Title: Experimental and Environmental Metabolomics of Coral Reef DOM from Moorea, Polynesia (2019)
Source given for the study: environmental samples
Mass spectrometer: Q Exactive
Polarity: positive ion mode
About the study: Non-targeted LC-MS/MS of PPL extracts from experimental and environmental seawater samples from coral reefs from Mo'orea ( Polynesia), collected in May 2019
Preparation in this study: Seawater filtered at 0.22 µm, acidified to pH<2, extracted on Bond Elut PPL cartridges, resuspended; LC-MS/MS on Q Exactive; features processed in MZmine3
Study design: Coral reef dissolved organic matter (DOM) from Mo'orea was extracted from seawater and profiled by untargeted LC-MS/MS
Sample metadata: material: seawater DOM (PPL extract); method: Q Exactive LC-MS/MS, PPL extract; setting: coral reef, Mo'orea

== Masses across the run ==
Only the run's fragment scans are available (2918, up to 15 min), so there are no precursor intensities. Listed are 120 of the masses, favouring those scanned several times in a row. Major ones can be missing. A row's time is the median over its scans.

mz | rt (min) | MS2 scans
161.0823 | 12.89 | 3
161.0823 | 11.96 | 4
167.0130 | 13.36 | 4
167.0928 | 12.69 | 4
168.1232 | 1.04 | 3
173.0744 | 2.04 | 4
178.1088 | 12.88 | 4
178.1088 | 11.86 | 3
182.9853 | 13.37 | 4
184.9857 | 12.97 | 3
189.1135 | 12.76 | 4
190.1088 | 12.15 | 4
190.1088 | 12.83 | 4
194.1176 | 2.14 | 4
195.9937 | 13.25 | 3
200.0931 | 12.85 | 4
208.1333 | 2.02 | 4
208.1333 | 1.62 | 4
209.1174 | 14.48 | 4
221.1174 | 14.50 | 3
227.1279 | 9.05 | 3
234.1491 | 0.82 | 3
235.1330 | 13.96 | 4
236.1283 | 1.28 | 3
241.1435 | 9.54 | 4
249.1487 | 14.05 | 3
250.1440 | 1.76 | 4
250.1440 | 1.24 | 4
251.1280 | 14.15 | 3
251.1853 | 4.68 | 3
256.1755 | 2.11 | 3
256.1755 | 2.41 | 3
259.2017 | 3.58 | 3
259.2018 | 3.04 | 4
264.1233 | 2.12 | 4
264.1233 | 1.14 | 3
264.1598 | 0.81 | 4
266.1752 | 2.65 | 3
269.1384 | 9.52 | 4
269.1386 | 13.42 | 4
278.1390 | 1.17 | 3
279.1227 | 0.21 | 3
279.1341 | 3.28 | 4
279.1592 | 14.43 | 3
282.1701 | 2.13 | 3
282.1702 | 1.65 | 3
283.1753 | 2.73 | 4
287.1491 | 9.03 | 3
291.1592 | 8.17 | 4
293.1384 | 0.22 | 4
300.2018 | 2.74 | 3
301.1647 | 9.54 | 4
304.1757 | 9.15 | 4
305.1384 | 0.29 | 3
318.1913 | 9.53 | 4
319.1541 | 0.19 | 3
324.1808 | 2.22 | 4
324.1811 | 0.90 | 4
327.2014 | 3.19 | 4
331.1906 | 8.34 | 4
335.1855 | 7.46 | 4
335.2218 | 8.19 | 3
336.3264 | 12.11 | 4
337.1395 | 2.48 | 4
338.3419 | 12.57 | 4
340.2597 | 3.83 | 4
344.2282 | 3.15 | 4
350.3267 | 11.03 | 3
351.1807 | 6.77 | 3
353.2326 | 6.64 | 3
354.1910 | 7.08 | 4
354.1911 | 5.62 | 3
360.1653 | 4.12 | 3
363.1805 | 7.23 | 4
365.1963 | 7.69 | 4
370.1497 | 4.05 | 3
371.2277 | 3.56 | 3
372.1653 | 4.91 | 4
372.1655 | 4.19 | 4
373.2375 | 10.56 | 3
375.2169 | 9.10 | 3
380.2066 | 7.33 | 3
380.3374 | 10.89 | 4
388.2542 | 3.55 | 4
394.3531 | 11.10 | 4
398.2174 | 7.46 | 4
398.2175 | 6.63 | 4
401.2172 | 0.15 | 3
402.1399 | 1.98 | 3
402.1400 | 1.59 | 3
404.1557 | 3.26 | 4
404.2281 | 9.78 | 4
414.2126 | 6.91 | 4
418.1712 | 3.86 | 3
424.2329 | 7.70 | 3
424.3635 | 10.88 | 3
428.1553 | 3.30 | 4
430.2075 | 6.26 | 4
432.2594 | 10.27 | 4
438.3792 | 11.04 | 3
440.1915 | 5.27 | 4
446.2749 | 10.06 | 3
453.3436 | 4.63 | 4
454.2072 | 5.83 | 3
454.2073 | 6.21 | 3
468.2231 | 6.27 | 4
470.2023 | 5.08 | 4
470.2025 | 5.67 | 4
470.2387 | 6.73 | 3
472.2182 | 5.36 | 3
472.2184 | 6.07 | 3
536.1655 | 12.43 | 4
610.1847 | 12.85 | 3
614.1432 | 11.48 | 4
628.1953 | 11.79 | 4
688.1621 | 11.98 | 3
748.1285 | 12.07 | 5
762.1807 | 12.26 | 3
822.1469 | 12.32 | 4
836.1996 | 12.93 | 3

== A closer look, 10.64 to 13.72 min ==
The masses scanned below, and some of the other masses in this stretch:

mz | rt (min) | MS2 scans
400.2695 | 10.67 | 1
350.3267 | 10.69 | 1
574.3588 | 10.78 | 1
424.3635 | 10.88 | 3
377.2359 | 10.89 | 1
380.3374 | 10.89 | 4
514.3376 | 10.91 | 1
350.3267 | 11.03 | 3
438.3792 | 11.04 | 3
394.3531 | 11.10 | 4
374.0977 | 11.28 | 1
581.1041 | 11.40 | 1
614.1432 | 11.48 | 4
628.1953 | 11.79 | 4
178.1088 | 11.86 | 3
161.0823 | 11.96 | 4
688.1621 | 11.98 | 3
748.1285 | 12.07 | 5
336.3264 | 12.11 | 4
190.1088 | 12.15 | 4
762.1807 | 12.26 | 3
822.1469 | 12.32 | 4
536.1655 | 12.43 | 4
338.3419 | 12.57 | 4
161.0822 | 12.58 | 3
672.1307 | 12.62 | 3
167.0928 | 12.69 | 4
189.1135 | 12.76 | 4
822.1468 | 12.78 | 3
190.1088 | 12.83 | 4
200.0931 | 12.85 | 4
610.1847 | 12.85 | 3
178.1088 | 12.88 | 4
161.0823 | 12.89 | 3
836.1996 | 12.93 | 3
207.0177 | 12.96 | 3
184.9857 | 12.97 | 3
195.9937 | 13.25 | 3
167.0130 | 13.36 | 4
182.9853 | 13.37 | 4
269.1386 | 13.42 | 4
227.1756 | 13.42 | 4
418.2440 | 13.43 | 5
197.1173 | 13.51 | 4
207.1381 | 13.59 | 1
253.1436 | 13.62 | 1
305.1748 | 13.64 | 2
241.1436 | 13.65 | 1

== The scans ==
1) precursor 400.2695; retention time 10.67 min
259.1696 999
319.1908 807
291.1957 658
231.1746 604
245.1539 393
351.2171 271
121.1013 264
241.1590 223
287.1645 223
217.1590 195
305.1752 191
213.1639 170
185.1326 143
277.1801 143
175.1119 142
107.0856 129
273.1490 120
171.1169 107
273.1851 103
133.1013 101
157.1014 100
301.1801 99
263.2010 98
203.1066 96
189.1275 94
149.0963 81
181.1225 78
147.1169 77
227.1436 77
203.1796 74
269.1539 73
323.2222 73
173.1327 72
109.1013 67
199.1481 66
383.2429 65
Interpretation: Best ion formula, uncertain: C21H38NO6+. Confidence 0.61.
Assigned peaks: 107.0856 C8H11+ | 109.1013 C8H13+ | 121.1013 C9H13+ | 133.1013 C10H13+ | 147.1169 C11H15+ | 149.0963 C10H13O+ | 157.1014 C12H13+ | 171.1169 C13H15+ | 173.1327 C13H17+ | 175.1119 C12H15O+ | 181.1225 C11H17O2+ | 185.1326 C14H17+ | 189.1275 C13H17O+ | 199.1481 C15H19+ | 203.1066 C13H15O2+ | 203.1796 C15H23+ | 213.1639 C16H21+ | 217.1590 C15H21O+ | 263.2010 C17H27O2+ | 269.1539 C18H21O2+ | 273.1851 C18H25O2+ | 287.1645 C18H23O3+ | 291.1957 C18H27O3+ | 301.1801 C19H25O3+ | 305.1752 C18H25O4+ | 319.1908 C19H27O4+ | 323.2222 C19H31O4+ loss of C2H7NO2 | 351.2171 C20H31O5+ | 383.2429 C21H35O6+ loss of NH3

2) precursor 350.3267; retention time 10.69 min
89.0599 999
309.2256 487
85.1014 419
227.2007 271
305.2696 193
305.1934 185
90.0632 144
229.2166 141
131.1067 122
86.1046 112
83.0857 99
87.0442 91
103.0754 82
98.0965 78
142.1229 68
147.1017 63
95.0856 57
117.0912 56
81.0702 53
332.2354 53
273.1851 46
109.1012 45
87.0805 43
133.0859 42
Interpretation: Ion C19H44NO4+, likely [M+NH4]+ of C19H40O4; structure open. Confidence 0.89.
Assigned peaks: 81.0702 C6H9+ | 83.0857 C6H11+ | 85.1014 C6H13+ | 87.0442 C4H7O2+ | 87.0805 C5H11O+ | 95.0856 C7H11+ | 103.0754 C5H11O2+ | 109.1012 C8H13+ | 117.0912 C6H13O2+ | 131.1067 C7H15O2+ | 147.1017 C7H15O3+ | 305.2696 C17H37O4+ loss of C2H7N

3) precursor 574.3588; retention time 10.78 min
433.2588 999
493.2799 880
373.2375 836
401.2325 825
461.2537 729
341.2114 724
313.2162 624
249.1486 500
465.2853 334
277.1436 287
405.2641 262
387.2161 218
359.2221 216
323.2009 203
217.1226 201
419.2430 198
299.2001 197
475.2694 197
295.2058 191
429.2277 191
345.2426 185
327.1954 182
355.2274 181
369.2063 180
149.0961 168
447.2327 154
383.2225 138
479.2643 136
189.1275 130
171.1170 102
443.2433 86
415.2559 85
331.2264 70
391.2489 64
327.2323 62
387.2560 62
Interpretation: Low-mass fragments fit 171.1170 C13H15+, 149.0961 C10H13O+.

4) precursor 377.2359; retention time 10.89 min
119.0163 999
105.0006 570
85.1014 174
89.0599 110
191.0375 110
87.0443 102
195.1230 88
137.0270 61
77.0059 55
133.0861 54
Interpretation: Ion C19H37O5S+, likely [M+H]+ of C19H36O5S; structure open. Confidence 0.90. Likely class: Carboxylic acids and derivatives.
Assigned peaks: 77.0059 C2H5OS+ | 85.1014 C6H13+ | 87.0443 C4H7O2+ | 105.0006 C3H5O2S+ | 119.0163 C4H7O2S+ | 137.0270 C4H9O3S+ | 191.0375 C7H11O4S+ | 195.1230 C8H19O5+

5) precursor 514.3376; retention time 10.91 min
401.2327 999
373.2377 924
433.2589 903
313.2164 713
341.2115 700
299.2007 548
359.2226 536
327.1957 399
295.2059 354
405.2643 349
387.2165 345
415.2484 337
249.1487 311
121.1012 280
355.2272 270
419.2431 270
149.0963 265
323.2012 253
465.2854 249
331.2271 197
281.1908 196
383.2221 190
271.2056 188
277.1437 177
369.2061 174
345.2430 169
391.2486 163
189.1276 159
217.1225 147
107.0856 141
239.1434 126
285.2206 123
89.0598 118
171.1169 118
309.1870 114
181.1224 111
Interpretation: The ion is C27H48NO8+. This scan alone may not settle the call.

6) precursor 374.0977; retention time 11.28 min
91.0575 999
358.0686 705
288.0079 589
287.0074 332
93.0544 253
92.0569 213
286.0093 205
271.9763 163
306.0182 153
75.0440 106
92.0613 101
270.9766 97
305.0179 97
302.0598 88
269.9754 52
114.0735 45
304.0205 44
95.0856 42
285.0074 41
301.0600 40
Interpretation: Low-mass fragments fit 93.0544 C3H9O3+, 75.0440 C3H7O2+.

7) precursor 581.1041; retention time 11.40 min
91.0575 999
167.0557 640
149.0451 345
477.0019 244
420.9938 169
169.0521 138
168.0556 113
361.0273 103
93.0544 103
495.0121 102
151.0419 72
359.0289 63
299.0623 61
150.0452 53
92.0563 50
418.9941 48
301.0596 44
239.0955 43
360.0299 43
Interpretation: Low-mass fragments fit 168.0556 C10H6N3+, 93.0544 C3H9O3+.

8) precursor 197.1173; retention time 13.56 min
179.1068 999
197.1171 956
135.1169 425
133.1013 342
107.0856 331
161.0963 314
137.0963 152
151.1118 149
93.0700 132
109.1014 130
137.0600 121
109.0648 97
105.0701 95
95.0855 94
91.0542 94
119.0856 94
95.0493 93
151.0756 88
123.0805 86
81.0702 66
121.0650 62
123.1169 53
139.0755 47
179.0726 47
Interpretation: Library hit: Loliolide; C11H16O3; [M+H]+; CC1(C)CC(O)CC2(C)OC(=O)C=C12.
Assigned peaks: 81.0702 C6H9+ | 91.0542 C7H7+ | 93.0700 C7H9+ | 95.0493 C6H7O+ | 95.0855 C7H11+ | 105.0701 C8H9+ loss of C3H8O3 | 107.0856 C8H11+ loss of C3H6O3 | 109.0648 C7H9O+ loss of C4H8O2 | 109.1014 C8H13+ loss of C3H4O3 | 119.0856 C9H11+ loss of C2H6O3 | 121.0650 C8H9O+ loss of C3H8O2 | 123.0805 C8H11O+ loss of C3H6O2 | 123.1169 C9H15+ loss of C2H2O3 | 133.1013 C10H13+ loss of CH2O2 + H2O | 135.1169 C10H15+ loss of CH2O3 | 137.0600 C8H9O2+ loss of C3H8O | 137.0963 C9H13O+ loss of C2H4O2 | 151.0756 C9H11O2+ loss of C2H6O | 151.1118 C10H15O+ loss of CH2O2 | 161.0963 C11H13O+ loss of 2 H2O | 179.1068 C11H15O2+ loss of H2O | 197.1171 precursor

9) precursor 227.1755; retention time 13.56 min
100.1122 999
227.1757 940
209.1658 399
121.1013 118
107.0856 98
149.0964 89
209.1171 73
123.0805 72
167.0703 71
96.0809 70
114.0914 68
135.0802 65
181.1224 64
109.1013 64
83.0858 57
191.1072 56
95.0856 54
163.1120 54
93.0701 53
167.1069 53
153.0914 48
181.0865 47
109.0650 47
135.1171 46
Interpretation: Best ion formula, uncertain: C12H23N2O2+. Confidence 0.87.
Assigned peaks: 83.0858 C6H11+ | 93.0701 C7H9+ | 95.0856 C7H11+ | 96.0809 C6H10N+ | 100.1122 C6H14N+ | 107.0856 C8H11+ | 109.0650 C7H9O+ | 109.1013 C8H13+ | 114.0914 C6H12NO+ | 121.1013 C9H13+ | 123.0805 C8H11O+ | 135.0802 C9H11O+ | 135.1171 C10H15+ loss of C2H8N2O2 | 149.0964 C10H13O+ | 153.0914 C9H13O2+ loss of C3H10N2 | 163.1120 C11H15O+ | 167.1069 C10H15O2+ loss of C2H8N2 | 181.1224 C11H17O2+ loss of CH6N2 | 209.1658 C12H21N2O+ loss of H2O | 227.1757 precursor

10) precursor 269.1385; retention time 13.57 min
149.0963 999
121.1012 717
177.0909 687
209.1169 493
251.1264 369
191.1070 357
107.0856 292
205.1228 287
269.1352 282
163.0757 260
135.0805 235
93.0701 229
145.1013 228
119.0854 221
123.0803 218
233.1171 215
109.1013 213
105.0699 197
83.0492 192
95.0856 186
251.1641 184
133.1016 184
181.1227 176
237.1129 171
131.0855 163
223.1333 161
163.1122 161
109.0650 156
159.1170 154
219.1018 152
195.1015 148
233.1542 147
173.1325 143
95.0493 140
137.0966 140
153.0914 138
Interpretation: The ion is C14H21O5+. Confidence 1.00.
Assigned peaks: 83.0492 C5H7O+ | 93.0701 C7H9+ | 95.0493 C6H7O+ | 95.0856 C7H11+ | 105.0699 C8H9+ | 107.0856 C8H11+ | 109.0650 C7H9O+ | 109.1013 C8H13+ | 119.0854 C9H11+ | 121.1012 C9H13+ | 123.0803 C8H11O+ | 131.0855 C10H11+ | 133.1016 C10H13+ | 135.0805 C9H11O+ | 137.0966 C9H13O+ | 145.1013 C11H13+ | 149.0963 C10H13O+ | 153.0914 C9H13O2+ | 159.1170 C12H15+ | 163.0757 C10H11O2+ | 163.1122 C11H15O+ | 173.1325 C13H17+ loss of CH4O5 | 177.0909 C11H13O2+ loss of C3H8O3 | 181.1227 C11H17O2+ loss of C3H4O3 | 191.1070 C12H15O2+ loss of C2H6O3 | 195.1015 C11H15O3+ loss of C3H6O2 | 205.1228 C13H17O2+ loss of CH2O2 + H2O | 209.1169 C12H17O3+ loss of C2H4O2 | 219.1018 C13H15O3+ | 223.1333 C13H19O3+ loss of CH2O2 | 233.1171 C14H17O3+ loss of 2 H2O | 237.1129 C13H17O4+ loss of CH4O

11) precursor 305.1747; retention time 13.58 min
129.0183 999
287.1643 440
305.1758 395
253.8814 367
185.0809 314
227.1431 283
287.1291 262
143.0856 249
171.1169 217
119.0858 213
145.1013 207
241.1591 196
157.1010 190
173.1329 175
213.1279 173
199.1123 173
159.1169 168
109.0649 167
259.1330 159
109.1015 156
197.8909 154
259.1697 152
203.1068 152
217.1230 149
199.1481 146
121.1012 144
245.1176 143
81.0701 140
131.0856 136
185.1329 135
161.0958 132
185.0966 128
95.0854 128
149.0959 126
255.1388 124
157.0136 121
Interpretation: The ion is C18H25O4+. Confidence 1.00.
Assigned peaks: 81.0701 C6H9+ | 95.0854 C7H11+ | 109.0649 C7H9O+ | 109.1015 C8H13+ | 119.0858 C9H11+ | 121.1012 C9H13+ | 129.0183 C5H5O4+ | 131.0856 C10H11+ | 143.0856 C11H11+ | 145.1013 C11H13+ | 149.0959 C10H13O+ | 157.1010 C12H13+ | 159.1169 C12H15+ | 161.0958 C11H13O+ | 171.1169 C13H15+ | 173.1329 C13H17+ | 185.0809 C9H13O4+ | 185.0966 C13H13O+ | 185.1329 C14H17+ | 199.1123 C14H15O+ | 199.1481 C15H19+ | 203.1068 C13H15O2+ | 213.1279 C15H17O+ loss of C3H8O3 | 217.1230 C14H17O2+ loss of C4H8O2 | 227.1431 C16H19O+ loss of C2H6O3 | 241.1591 C17H21O+ loss of CH2O2 + H2O | 245.1176 C15H17O3+ loss of C3H8O | 255.1388 C17H19O2+ | 259.1330 C16H19O3+ loss of C2H6O | 259.1697 C17H23O2+ loss of CH2O2 | 287.1643 C18H23O3+ loss of H2O | 305.1758 precursor

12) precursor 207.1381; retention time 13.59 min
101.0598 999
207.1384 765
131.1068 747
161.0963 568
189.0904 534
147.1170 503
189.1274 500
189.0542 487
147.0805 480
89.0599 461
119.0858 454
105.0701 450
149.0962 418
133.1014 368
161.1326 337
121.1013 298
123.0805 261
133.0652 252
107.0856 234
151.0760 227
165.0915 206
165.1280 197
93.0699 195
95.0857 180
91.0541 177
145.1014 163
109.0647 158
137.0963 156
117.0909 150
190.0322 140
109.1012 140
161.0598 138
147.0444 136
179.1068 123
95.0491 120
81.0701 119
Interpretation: The ion is C13H19O2+. Confidence 1.00.
Assigned peaks: 81.0701 C6H9+ | 91.0541 C7H7+ | 93.0699 C7H9+ | 95.0491 C6H7O+ | 95.0857 C7H11+ | 101.0598 C5H9O2+ | 105.0701 C8H9+ | 107.0856 C8H11+ | 109.0647 C7H9O+ loss of C6H10O | 109.1012 C8H13+ loss of C5H6O2 | 117.0909 C6H13O2+ loss of C7H6 | 119.0858 C9H11+ loss of C4H8O2 | 121.1013 C9H13+ loss of C4H6O2 | 123.0805 C8H11O+ loss of C5H8O | 131.1068 C7H15O2+ loss of C6H4 | 133.0652 C9H9O+ loss of C4H10O | 133.1014 C10H13+ loss of C3H6O2 | 137.0963 C9H13O+ loss of C4H6O | 145.1014 C11H13+ loss of C2H6O2 | 147.0805 C10H11O+ loss of C3H8O | 147.1170 C11H15+ loss of C2H4O2 | 149.0962 C10H13O+ loss of C3H6O | 151.0760 C9H11O2+ loss of C4H8 | 161.0963 C11H13O+ loss of C2H6O | 161.1326 C12H17+ loss of CH2O2 | 165.0915 C10H13O2+ loss of C3H6 | 165.1280 C11H17O+ loss of C2H2O | 179.1068 C11H15O2+ loss of C2H4 | 189.1274 C13H17O+ loss of H2O | 207.1384 precursor

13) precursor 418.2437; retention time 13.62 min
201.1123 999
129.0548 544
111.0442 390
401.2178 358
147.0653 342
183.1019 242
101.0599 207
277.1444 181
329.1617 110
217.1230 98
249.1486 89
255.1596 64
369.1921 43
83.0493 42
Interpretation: The ion is C20H36NO8+. Confidence 1.00.
Assigned peaks: 83.0493 C5H7O+ | 101.0599 C5H9O2+ | 111.0442 C6H7O2+ | 129.0548 C6H9O3+ | 147.0653 C6H11O4+ | 183.1019 C10H15O3+ | 201.1123 C10H17O4+ | 217.1230 C14H17O2+ | 255.1596 C14H23O4+ | 369.1921 C19H29O7+ | 401.2178 C20H33O8+ loss of NH3

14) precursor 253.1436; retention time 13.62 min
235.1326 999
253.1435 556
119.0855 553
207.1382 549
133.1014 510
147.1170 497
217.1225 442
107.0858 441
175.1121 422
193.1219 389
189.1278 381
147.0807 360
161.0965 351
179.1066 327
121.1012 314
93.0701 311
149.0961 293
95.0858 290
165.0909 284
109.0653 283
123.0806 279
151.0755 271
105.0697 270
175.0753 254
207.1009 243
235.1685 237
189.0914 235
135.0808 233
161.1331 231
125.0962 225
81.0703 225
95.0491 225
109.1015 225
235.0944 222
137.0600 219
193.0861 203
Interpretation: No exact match. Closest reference: artemisinin, CC1CCC2C(C)C(=O)OC3OC4(C)CCC1C32OO4 ([M+H-H2O]+ 265.1434), shifted by -12.0000 (-C). That gives C14H21O4+. The formula is firmer than the structure.
Assigned peaks: 81.0703 C6H9+ | 93.0701 C7H9+ | 95.0491 C6H7O+ | 95.0858 C7H11+ | 105.0697 C8H9+ | 107.0858 C8H11+ | 109.0653 C7H9O+ | 109.1015 C8H13+ | 119.0855 C9H11+ | 121.1012 C9H13+ | 123.0806 C8H11O+ | 133.1014 C10H13+ | 135.0808 C9H11O+ | 147.0807 C10H11O+ | 147.1170 C11H15+ | 149.0961 C10H13O+ | 151.0755 C9H11O2+ | 161.0965 C11H13O+ loss of C3H8O3 | 161.1331 C12H17+ loss of C2H4O4 | 165.0909 C10H13O2+ loss of C4H8O2 | 175.1121 C12H15O+ loss of C2H6O3 | 179.1066 C11H15O2+ loss of C3H6O2 | 189.0914 C12H13O2+ | 189.1278 C13H17O+ loss of CH2O2 + H2O | 193.1219 C12H17O2+ loss of C2H4O2 | 207.1009 C12H15O3+ loss of C2H6O | 207.1382 C13H19O2+ loss of CH2O2 | 217.1225 C14H17O2+ loss of 2 H2O | 235.1326 C14H19O3+ loss of H2O | 253.1435 precursor

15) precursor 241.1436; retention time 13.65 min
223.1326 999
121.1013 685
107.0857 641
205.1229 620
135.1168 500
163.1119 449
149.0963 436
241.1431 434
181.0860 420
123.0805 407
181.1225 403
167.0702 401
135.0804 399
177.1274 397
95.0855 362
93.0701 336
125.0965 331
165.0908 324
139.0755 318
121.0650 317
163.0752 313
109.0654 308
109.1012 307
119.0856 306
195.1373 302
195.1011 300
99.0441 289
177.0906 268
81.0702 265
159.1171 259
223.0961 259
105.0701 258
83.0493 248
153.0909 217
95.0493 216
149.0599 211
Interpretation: The ion is C13H21O4+. Confidence 1.00.
Assigned peaks: 81.0702 C6H9+ | 83.0493 C5H7O+ | 93.0701 C7H9+ | 95.0493 C6H7O+ | 95.0855 C7H11+ | 99.0441 C5H7O2+ | 105.0701 C8H9+ | 107.0857 C8H11+ | 109.0654 C7H9O+ | 109.1012 C8H13+ | 119.0856 C9H11+ | 121.0650 C8H9O+ | 121.1013 C9H13+ | 123.0805 C8H11O+ | 125.0965 C8H13O+ | 135.0804 C9H11O+ | 135.1168 C10H15+ | 139.0755 C8H11O2+ | 149.0963 C10H13O+ loss of C3H8O3 | 153.0909 C9H13O2+ loss of C4H8O2 | 159.1171 C12H15+ | 163.0752 C10H11O2+ | 163.1119 C11H15O+ loss of C2H6O3 | 165.0908 C10H13O2+ loss of C3H8O2 | 167.0702 C9H11O3+ loss of C4H10O | 177.0906 C11H13O2+ | 177.1274 C12H17O+ loss of CH2O2 + H2O | 181.0860 C10H13O3+ loss of C3H8O | 181.1225 C11H17O2+ loss of C2H4O2 | 195.1011 C11H15O3+ loss of C2H6O | 195.1373 C12H19O2+ loss of CH2O2 | 205.1229 C13H17O2+ loss of 2 H2O | 223.1326 C13H19O3+ loss of H2O | 241.1431 precursor

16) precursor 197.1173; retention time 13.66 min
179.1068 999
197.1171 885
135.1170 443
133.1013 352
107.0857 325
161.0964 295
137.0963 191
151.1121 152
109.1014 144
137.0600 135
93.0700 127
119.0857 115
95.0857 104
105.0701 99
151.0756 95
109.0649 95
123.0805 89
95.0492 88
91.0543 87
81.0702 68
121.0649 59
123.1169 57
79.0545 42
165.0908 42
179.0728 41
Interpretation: [M+H]+ of Loliolide (C11H16O3); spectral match. CC1(C)CC(O)CC2(C)OC(=O)C=C12.
Assigned peaks: 79.0545 C6H7+ | 81.0702 C6H9+ | 91.0543 C7H7+ | 93.0700 C7H9+ | 95.0492 C6H7O+ | 95.0857 C7H11+ | 105.0701 C8H9+ loss of C3H8O3 | 107.0857 C8H11+ loss of C3H6O3 | 109.0649 C7H9O+ loss of C4H8O2 | 109.1014 C8H13+ loss of C3H4O3 | 119.0857 C9H11+ loss of C2H6O3 | 121.0649 C8H9O+ loss of C3H8O2 | 123.0805 C8H11O+ loss of C3H6O2 | 123.1169 C9H15+ loss of C2H2O3 | 133.1013 C10H13+ loss of CH2O2 + H2O | 135.1170 C10H15+ loss of CH2O3 | 137.0600 C8H9O2+ loss of C3H8O | 137.0963 C9H13O+ loss of C2H4O2 | 151.0756 C9H11O2+ loss of C2H6O | 151.1121 C10H15O+ loss of CH2O2 | 161.0964 C11H13O+ loss of 2 H2O | 179.1068 C11H15O2+ loss of H2O | 197.1171 precursor

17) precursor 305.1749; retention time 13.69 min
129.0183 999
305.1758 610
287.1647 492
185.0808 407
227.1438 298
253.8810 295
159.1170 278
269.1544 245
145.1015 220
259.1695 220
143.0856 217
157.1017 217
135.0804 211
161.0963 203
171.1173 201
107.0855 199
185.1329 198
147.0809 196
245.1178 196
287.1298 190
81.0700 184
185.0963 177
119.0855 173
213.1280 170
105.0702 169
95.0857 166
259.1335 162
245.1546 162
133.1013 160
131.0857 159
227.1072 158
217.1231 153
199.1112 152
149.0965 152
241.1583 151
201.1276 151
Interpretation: The ion is C18H25O4+. Confidence 1.00.
Assigned peaks: 81.0700 C6H9+ | 95.0857 C7H11+ | 105.0702 C8H9+ | 107.0855 C8H11+ | 119.0855 C9H11+ | 129.0183 C5H5O4+ | 131.0857 C10H11+ | 133.1013 C10H13+ | 135.0804 C9H11O+ | 143.0856 C11H11+ | 145.1015 C11H13+ | 147.0809 C10H11O+ | 149.0965 C10H13O+ | 157.1017 C12H13+ | 159.1170 C12H15+ | 161.0963 C11H13O+ | 171.1173 C13H15+ | 185.0808 C9H13O4+ | 185.0963 C13H13O+ | 185.1329 C14H17+ | 199.1112 C14H15O+ | 201.1276 C14H17O+ | 213.1280 C15H17O+ loss of C3H8O3 | 217.1231 C14H17O2+ loss of C4H8O2 | 227.1072 C15H15O2+ | 227.1438 C16H19O+ loss of C2H6O3 | 241.1583 C17H21O+ loss of CH2O2 + H2O | 245.1178 C15H17O3+ loss of C3H8O | 245.1546 C16H21O2+ loss of C2H4O2 | 259.1335 C16H19O3+ loss of C2H6O | 259.1695 C17H23O2+ loss of CH2O2 | 269.1544 C18H21O2+ loss of 2 H2O | 287.1647 C18H23O3+ loss of H2O | 305.1758 precursor

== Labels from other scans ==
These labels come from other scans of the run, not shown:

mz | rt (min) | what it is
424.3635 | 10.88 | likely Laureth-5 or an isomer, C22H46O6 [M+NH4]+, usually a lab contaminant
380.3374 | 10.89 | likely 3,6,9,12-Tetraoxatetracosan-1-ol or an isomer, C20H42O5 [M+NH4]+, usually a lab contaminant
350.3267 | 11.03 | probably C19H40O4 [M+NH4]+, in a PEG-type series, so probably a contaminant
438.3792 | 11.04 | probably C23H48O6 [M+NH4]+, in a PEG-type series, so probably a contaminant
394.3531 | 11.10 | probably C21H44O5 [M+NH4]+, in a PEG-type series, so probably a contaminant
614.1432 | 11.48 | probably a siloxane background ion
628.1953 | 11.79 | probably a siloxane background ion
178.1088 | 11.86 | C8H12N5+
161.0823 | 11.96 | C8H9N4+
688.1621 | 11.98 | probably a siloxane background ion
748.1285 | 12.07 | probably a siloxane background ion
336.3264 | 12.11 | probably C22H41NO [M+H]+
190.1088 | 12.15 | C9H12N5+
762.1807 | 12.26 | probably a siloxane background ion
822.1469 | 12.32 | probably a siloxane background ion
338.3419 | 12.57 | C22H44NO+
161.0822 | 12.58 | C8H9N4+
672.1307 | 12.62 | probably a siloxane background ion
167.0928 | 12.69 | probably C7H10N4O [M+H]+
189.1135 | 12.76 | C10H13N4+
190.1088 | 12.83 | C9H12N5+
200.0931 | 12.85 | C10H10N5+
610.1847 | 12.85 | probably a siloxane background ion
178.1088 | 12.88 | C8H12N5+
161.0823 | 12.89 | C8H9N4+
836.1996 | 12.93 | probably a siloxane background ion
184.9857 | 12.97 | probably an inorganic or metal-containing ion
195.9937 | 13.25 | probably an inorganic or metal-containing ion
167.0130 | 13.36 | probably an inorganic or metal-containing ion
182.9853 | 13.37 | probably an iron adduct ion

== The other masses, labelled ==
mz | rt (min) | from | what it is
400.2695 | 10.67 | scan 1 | tentatively C21H38NO6+
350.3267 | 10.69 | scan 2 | probably C19H40O4 [M+NH4]+, in a PEG-type series, so probably a contaminant
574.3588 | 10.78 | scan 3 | no label
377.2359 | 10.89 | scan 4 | probably C19H36O5S [M+H]+
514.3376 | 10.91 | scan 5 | probably C27H48NO8+
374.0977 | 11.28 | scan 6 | no label
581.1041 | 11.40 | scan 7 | no label
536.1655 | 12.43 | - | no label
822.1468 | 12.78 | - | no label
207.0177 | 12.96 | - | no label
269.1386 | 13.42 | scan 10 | C14H21O5+
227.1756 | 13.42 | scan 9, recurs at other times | tentatively C12H23N2O2+ (perhaps background, or a peak's tail)
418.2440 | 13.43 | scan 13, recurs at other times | C20H36NO8+ (perhaps background, or a peak's tail)
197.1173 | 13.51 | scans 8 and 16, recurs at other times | putatively Loliolide, C11H16O3 [M+H]+ (perhaps background, or a peak's tail)
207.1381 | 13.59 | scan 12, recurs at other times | C13H19O2+ (perhaps background, or a peak's tail)
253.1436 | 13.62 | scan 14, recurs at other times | C14H21O4+ (perhaps background, or a peak's tail)
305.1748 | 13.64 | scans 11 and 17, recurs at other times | C18H25O4+ (perhaps background, or a peak's tail)
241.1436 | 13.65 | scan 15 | C13H21O4+